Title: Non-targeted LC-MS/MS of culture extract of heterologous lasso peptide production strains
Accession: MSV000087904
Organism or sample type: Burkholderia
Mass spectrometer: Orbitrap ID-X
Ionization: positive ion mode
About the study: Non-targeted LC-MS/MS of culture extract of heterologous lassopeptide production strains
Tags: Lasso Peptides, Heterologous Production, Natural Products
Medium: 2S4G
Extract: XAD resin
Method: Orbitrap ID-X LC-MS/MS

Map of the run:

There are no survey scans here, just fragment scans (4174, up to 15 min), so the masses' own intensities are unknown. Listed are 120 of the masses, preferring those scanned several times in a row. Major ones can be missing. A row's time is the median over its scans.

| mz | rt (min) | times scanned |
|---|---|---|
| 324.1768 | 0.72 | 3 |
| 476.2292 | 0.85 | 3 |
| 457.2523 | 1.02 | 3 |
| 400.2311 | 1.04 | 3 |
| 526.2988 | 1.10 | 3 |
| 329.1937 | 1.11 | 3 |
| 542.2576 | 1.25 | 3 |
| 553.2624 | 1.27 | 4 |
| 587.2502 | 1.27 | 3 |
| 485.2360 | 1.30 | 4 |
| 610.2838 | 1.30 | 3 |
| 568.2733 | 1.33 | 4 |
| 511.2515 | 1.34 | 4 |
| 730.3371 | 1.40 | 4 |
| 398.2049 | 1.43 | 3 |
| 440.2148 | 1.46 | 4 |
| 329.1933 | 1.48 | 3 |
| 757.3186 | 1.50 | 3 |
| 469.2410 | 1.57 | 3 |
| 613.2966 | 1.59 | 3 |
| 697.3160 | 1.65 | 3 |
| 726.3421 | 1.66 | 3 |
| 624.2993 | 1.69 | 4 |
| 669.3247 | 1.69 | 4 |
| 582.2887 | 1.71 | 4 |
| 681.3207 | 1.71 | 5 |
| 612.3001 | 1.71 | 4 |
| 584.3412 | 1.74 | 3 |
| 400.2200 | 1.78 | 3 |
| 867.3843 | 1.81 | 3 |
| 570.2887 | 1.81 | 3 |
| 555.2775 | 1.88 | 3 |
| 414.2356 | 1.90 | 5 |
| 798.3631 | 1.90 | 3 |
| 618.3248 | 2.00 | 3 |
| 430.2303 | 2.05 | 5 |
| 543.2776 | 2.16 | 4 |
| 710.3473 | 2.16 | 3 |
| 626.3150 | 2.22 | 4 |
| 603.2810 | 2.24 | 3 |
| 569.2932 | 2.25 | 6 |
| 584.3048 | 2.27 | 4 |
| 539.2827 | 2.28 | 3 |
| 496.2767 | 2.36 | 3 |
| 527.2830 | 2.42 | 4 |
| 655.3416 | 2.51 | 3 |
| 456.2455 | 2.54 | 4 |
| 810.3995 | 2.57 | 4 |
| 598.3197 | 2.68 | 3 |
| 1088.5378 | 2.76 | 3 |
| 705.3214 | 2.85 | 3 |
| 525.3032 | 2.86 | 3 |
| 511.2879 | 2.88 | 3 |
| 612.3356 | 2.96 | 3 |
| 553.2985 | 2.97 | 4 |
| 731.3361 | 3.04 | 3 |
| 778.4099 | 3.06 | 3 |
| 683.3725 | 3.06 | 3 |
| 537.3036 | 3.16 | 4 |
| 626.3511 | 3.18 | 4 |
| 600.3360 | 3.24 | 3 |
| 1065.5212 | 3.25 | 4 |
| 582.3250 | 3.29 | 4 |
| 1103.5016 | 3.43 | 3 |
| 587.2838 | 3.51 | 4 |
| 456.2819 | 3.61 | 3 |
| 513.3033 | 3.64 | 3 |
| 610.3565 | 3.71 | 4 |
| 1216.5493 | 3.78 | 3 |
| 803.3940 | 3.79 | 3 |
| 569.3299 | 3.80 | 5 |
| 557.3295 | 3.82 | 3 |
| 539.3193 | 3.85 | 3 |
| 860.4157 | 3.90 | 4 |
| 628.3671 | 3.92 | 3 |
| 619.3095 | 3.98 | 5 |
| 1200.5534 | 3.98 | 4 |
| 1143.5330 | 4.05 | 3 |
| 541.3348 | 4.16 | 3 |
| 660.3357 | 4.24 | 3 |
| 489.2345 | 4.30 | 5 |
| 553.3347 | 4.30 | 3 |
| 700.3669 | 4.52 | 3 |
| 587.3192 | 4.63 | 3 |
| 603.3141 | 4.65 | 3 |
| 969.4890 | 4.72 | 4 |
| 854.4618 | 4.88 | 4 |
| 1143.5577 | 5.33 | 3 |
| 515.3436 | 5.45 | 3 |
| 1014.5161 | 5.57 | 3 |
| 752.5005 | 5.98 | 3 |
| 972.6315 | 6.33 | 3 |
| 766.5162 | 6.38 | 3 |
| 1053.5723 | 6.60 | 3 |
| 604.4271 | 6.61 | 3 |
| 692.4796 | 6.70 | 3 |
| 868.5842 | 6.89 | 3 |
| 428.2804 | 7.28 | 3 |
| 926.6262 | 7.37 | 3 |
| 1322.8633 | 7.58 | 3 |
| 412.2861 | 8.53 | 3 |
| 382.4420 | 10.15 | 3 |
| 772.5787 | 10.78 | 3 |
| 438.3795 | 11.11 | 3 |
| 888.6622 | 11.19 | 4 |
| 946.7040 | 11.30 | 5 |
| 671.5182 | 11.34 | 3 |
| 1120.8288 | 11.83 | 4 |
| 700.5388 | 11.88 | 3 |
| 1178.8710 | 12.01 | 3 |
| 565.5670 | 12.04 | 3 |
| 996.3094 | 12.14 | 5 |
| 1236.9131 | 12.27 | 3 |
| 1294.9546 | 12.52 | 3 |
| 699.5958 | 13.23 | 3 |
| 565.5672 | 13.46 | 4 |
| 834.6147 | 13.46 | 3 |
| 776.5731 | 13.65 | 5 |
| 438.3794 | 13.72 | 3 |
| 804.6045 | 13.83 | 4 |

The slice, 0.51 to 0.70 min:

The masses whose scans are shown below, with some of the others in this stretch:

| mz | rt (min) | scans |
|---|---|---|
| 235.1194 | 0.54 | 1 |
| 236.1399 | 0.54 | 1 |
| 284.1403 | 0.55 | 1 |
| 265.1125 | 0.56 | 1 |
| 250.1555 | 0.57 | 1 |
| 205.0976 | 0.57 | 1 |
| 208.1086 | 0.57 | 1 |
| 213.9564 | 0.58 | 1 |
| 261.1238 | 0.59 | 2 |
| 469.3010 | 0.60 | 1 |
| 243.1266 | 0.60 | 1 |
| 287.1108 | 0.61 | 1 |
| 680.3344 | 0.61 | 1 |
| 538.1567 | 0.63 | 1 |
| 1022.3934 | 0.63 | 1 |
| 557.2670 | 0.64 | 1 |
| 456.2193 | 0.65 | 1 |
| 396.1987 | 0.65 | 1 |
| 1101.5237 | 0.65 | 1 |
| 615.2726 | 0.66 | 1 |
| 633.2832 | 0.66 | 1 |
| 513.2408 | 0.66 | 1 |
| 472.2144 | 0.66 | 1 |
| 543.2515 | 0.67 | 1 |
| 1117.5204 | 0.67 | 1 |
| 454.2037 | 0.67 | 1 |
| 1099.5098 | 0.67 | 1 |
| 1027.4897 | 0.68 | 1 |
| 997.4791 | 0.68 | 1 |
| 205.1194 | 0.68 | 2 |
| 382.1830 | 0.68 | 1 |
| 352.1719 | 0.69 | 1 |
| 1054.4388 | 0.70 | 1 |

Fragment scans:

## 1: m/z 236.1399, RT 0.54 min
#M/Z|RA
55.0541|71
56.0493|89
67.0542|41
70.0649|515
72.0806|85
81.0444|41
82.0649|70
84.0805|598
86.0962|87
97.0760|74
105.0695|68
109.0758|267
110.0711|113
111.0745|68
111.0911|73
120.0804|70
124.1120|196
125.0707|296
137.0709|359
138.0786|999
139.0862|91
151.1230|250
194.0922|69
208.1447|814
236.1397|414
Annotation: Best ion formula, uncertain: C12H18N3O2+. The call may need more than this one scan. (p = 0.77).
Peaks:
  236.1397 = C12H18N3O2+ precursor
  208.1447 = C11H18N3O+ (CO lost)
  194.0922 = C9H12N3O2+ (C3H6 lost)
  151.1230 = C9H15N2+ (C3H3NO2 lost)
  139.0862 = C7H11N2O+ (C5H7NO lost)
  138.0786 = C7H10N2O+•
  137.0709 = C7H9N2O+ (C5H9NO lost)
  125.0707 = C6H9N2O+
  124.1120 = C8H14N+
  120.0804 = C8H10N+
  111.0911 = C6H11N2+
  110.0711 = C5H8N3+
  109.0758 = C6H9N2+
  105.0695 = C8H9+
  97.0760 = C5H9N2+
  86.0962 = C5H12N+
  84.0805 = C5H10N+
  82.0649 = C5H8N+
  81.0444 = C4H5N2+
  72.0806 = C4H10N+
  70.0649 = C4H8N+
  67.0542 = C5H7+
  56.0493 = C3H6N+
  55.0541 = C4H7+

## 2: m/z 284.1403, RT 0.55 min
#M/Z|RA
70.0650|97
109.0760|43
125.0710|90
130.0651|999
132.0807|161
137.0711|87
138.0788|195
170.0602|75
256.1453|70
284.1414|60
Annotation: Formula C16H17N3O2, ion [M+H]+. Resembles cyclo(L-Trp-L-Pro) (O=C1NC(Cc2c[nH]c3ccccc23)C(=O)N2CCCC12) but not peak for peak; possibly an isomer.
Peaks:
  284.1414 = C16H18N3O2+ precursor
  170.0602 = C11H8NO+
  132.0807 = C9H10N+
  130.0651 = C9H8N+
  125.0710 = C6H9N2O+
  70.0650 = C4H8N+

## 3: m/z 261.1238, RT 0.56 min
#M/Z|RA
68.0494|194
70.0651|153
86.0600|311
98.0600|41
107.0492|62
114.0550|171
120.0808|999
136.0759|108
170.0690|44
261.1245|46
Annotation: Ion C14H17N2O3+, likely [M+H]+ of C14H16N2O3; structure open. (p = 0.94). Likely class: Carboxylic acids and derivatives.
Peaks:
  261.1245 = C14H17N2O3+ precursor
  136.0759 = C8H10NO+
  120.0808 = C8H10N+
  114.0550 = C5H8NO2+
  107.0492 = C7H7O+
  98.0600 = C5H8NO+
  86.0600 = C4H8NO+
  70.0651 = C4H8N+
  68.0494 = C4H6N+

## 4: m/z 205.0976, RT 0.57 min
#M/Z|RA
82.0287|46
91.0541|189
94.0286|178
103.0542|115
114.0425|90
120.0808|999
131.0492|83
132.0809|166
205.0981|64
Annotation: Ion C11H13N2O2+, likely [M+H]+ of C11H12N2O2; structure open. (p = 0.97).
Peaks:
  205.0981 = C11H13N2O2+ precursor
  132.0809 = C9H10N+ (C2H3NO2 lost)
  131.0492 = C9H7O+ (C2H6N2O lost)
  120.0808 = C8H10N+ (C3H3NO2 lost)
  103.0542 = C8H7+
  94.0286 = C5H4NO+
  91.0541 = C7H7+
  82.0287 = C4H4NO+
Ranked candidates for C11H12N2O2 [M+H]+:
  0.43 O=C1CNC(=O)C(Cc2ccccc2)N1
  0.57 not listed

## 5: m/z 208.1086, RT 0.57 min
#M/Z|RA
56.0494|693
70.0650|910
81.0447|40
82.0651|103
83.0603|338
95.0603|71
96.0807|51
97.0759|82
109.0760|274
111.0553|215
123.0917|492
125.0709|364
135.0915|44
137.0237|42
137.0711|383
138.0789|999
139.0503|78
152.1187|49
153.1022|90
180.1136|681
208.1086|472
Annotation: Best ion formula, uncertain: C10H14N3O2+. (p = 0.56).
Peaks:
  208.1086 = C10H14N3O2+ precursor
  180.1136 = C9H14N3O+ (CO lost)
  153.1022 = C8H13N2O+ (C2HNO lost)
  152.1187 = C8H14N3+ (C2O2 lost)
  139.0503 = C6H7N2O2+ (C4H7N lost)
  138.0789 = C7H10N2O+•
  137.0711 = C7H9N2O+ (C3H5NO lost)
  135.0915 = C8H11N2+ (C2H3NO2 lost)
  125.0709 = C6H9N2O+ (C4H5NO lost)
  123.0917 = C7H11N2+ (C3H3NO2 lost)
  111.0553 = C5H7N2O+ (C5H7NO lost)
  109.0760 = C6H9N2+ (C4H5NO2 lost)
  97.0759 = C5H9N2+
  96.0807 = C6H10N+
  95.0603 = C5H7N2+
  83.0603 = C4H7N2+
  82.0651 = C5H8N+
  81.0447 = C4H5N2+
  70.0650 = C4H8N+
  56.0494 = C3H6N+

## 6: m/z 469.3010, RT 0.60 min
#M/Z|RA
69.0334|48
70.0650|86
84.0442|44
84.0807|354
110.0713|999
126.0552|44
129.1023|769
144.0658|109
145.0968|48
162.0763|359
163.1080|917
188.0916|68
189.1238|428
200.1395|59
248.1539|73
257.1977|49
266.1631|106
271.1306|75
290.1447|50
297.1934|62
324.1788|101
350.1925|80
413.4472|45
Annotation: Small ions: 163.1080 C6H15N2O3+, 162.0763 C6H12NO4+, 144.0658 C6H10NO3+, 129.1023 C6H13N2O+, 110.0713 C5H8N3+, 84.0807 C5H10N+, 70.0650 C4H8N+. Commonly read as 110.0713 (histidine immonium), 84.0807 (lysine or pipecolate immonium), though other structures fit.

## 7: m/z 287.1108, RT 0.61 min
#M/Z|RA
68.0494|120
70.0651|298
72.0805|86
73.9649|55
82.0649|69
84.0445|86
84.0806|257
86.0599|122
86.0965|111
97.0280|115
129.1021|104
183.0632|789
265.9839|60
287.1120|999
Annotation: Small ions: 129.1021 C6H13N2O+, 86.0965 C5H12N+, 86.0599 C4H8NO+, 84.0806 C5H10N+, 84.0445 C4H6NO+, 82.0649 C5H8N+, 72.0805 C4H10N+, 70.0651 C4H8N+, 68.0494 C4H6N+. Commonly read as 84.0806 (lysine or pipecolate immonium), 70.0651 (proline immonium), though other structures fit.

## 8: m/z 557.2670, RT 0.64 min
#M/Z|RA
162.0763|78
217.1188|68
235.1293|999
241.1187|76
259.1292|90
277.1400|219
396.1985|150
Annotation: Ion C21H41N4O13+, likely [M+H]+ of C21H40N4O13; structure open. (p = 0.99).
Peaks:
  396.1985 = C15H30N3O9+
  277.1400 = C11H21N2O6+
  259.1292 = C11H19N2O5+
  241.1187 = C11H17N2O4+
  235.1293 = C9H19N2O5+
  217.1188 = C9H17N2O4+
  162.0763 = C6H12NO4+

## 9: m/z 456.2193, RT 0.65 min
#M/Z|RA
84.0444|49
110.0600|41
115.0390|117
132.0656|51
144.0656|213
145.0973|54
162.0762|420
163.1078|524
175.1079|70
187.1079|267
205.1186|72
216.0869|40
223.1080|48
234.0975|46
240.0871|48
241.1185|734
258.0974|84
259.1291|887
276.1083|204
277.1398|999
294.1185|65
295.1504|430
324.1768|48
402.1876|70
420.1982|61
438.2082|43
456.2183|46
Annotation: Ion C17H34N3O11+, likely [M+H]+ of C17H33N3O11; structure open. (p = 0.99).
Peaks:
  456.2183 = C17H34N3O11+ precursor
  438.2082 = C17H32N3O10+ (H2O lost)
  420.1982 = C17H30N3O9+ (2 H2O lost)
  402.1876 = C17H28N3O8+ (3 H2O lost)
  324.1768 = C12H26N3O7+
  295.1504 = C11H23N2O7+
  294.1185 = C11H20NO8+
  277.1398 = C11H21N2O6+
  276.1083 = C11H18NO7+
  259.1291 = C11H19N2O5+
  241.1185 = C11H17N2O4+
  240.0871 = C11H14NO5+
  234.0975 = C9H16NO6+
  223.1080 = C11H15N2O3+
  216.0869 = C9H14NO5+
  205.1186 = C8H17N2O4+
  187.1079 = C8H15N2O3+
  175.1079 = C7H15N2O3+
  163.1078 = C6H15N2O3+
  162.0762 = C6H12NO4+
  145.0973 = C6H13N2O2+
  144.0656 = C6H10NO3+
  132.0656 = C5H10NO3+
  115.0390 = C5H7O3+
  110.0600 = C6H8NO+
  84.0444 = C4H6NO+

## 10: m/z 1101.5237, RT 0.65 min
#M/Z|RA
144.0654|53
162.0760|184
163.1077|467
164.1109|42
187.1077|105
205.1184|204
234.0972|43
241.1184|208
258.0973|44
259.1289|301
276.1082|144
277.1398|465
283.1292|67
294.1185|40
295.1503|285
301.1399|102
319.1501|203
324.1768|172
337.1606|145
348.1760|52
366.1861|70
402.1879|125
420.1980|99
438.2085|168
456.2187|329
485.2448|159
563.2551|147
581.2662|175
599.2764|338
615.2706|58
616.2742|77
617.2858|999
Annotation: Small ions: 163.1077 C6H15N2O3+, 144.0654 C6H10NO3+.

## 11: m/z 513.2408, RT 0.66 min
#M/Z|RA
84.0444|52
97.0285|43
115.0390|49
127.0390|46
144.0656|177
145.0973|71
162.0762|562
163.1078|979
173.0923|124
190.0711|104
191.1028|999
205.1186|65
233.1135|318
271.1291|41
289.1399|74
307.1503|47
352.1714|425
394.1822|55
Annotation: Ion C19H37N4O12+, likely [M+H]+ of C19H36N4O12; structure open. (p = 0.99).
Peaks:
  394.1822 = C15H28N3O9+
  352.1714 = C13H26N3O8+
  307.1503 = C12H23N2O7+
  289.1399 = C12H21N2O6+
  271.1291 = C12H19N2O5+
  233.1135 = C9H17N2O5+
  205.1186 = C8H17N2O4+
  191.1028 = C7H15N2O4+
  190.0711 = C7H12NO5+
  173.0923 = C7H13N2O3+
  163.1078 = C6H15N2O3+
  162.0762 = C6H12NO4+
  145.0973 = C6H13N2O2+
  144.0656 = C6H10NO3+
  127.0390 = C6H7O3+
  115.0390 = C5H7O3+
  97.0285 = C5H5O2+
  84.0444 = C4H6NO+

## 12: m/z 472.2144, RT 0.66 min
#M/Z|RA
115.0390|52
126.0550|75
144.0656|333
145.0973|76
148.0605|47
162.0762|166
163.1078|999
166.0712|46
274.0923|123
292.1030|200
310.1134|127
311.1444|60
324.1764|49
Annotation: Ion formula C17H34N3O12+; adduct and structure open. Another ion of the same compound would help confirm this. (p = 0.91).
Peaks:
  324.1764 = C12H26N3O7+
  311.1444 = C11H23N2O8+
  310.1134 = C11H20NO9+
  292.1030 = C11H18NO8+
  166.0712 = C5H12NO5+
  163.1078 = C6H15N2O3+
  162.0762 = C6H12NO4+
  148.0605 = C5H10NO4+
  145.0973 = C6H13N2O2+
  144.0656 = C6H10NO3+
  126.0550 = C6H8NO2+
  115.0390 = C5H7O3+

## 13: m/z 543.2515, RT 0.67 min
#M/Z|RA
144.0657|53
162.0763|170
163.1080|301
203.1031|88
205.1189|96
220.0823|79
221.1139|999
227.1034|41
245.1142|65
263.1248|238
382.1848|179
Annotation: Ion C20H39N4O13+, likely [M+H]+ of C20H38N4O13; structure open. (p = 0.99). Likely class: Organooxygen compounds.
Peaks:
  263.1248 = C10H19N2O6+
  245.1142 = C10H17N2O5+
  227.1034 = C10H15N2O4+
  221.1139 = C8H17N2O5+
  220.0823 = C8H14NO6+
  205.1189 = C8H17N2O4+
  203.1031 = C8H15N2O4+
  163.1080 = C6H15N2O3+
  162.0763 = C6H12NO4+
  144.0657 = C6H10NO3+

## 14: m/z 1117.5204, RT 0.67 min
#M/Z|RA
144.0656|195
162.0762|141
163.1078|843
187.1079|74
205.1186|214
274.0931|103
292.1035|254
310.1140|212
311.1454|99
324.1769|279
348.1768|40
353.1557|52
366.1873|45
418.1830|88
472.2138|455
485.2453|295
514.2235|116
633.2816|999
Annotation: Small ions: 163.1078 C6H15N2O3+, 162.0762 C6H12NO4+, 144.0656 C6H10NO3+.

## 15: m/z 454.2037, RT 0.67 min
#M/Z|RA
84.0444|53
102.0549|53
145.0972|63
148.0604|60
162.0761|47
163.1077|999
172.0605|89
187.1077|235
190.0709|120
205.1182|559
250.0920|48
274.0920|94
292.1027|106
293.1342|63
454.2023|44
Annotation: Ion C17H32N3O11+, likely [M+H]+ of C17H31N3O11; structure open. (p = 0.95).
Peaks:
  454.2023 = C17H32N3O11+ precursor
  293.1342 = C11H21N2O7+
  292.1027 = C11H18NO8+
  274.0920 = C11H16NO7+
  250.0920 = C9H16NO7+
  205.1182 = C8H17N2O4+
  190.0709 = C7H12NO5+
  187.1077 = C8H15N2O3+
  172.0605 = C7H10NO4+
  163.1077 = C6H15N2O3+
  162.0761 = C6H12NO4+
  148.0604 = C5H10NO4+
  145.0972 = C6H13N2O2+
  102.0549 = C4H8NO2+
  84.0444 = C4H6NO+
Ranked candidates for C17H31N3O11 [M+H]+:
  0.14 3''-Oxogentamicin A2, NC1CC(N)C(OC2OC(CO)C(O)C(O)C2N)C(O)C1OC1OCC(O)C(=O)C1O
  0.86 not listed

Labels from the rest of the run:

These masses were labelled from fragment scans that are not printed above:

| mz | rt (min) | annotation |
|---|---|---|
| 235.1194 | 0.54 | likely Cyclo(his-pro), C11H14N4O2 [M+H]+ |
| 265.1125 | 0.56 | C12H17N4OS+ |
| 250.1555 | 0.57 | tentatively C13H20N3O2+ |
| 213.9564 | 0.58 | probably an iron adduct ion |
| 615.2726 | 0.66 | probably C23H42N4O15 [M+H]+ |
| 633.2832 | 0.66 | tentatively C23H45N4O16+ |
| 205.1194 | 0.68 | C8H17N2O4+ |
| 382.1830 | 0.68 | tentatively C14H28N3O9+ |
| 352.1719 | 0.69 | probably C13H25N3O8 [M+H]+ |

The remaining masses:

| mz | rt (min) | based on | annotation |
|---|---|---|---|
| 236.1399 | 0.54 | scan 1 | tentatively C12H18N3O2+ |
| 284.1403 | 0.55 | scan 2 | tentatively cyclo(L-Trp-L-Pro) or an isomer, C16H17N3O2 [M+H]+ |
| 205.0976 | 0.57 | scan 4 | probably C11H12N2O2 [M+H]+ |
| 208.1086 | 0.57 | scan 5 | tentatively C10H14N3O2+ |
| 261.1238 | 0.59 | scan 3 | probably C14H16N2O3 [M+H]+ |
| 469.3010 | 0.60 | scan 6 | not assigned |
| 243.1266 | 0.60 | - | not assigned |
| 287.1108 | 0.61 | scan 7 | not assigned |
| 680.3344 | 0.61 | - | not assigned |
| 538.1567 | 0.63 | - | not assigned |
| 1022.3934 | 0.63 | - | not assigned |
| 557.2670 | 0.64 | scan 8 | probably C21H40N4O13 [M+H]+ |
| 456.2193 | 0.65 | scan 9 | probably C17H33N3O11 [M+H]+ |
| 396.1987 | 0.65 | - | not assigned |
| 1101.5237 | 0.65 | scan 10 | not assigned |
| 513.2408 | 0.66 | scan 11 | probably C19H36N4O12 [M+H]+ |
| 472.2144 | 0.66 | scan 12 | probably C17H34N3O12+ |
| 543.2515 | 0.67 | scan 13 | probably C20H38N4O13 [M+H]+ |
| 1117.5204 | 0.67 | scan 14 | not assigned |
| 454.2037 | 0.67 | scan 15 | probably C17H31N3O11 [M+H]+ |
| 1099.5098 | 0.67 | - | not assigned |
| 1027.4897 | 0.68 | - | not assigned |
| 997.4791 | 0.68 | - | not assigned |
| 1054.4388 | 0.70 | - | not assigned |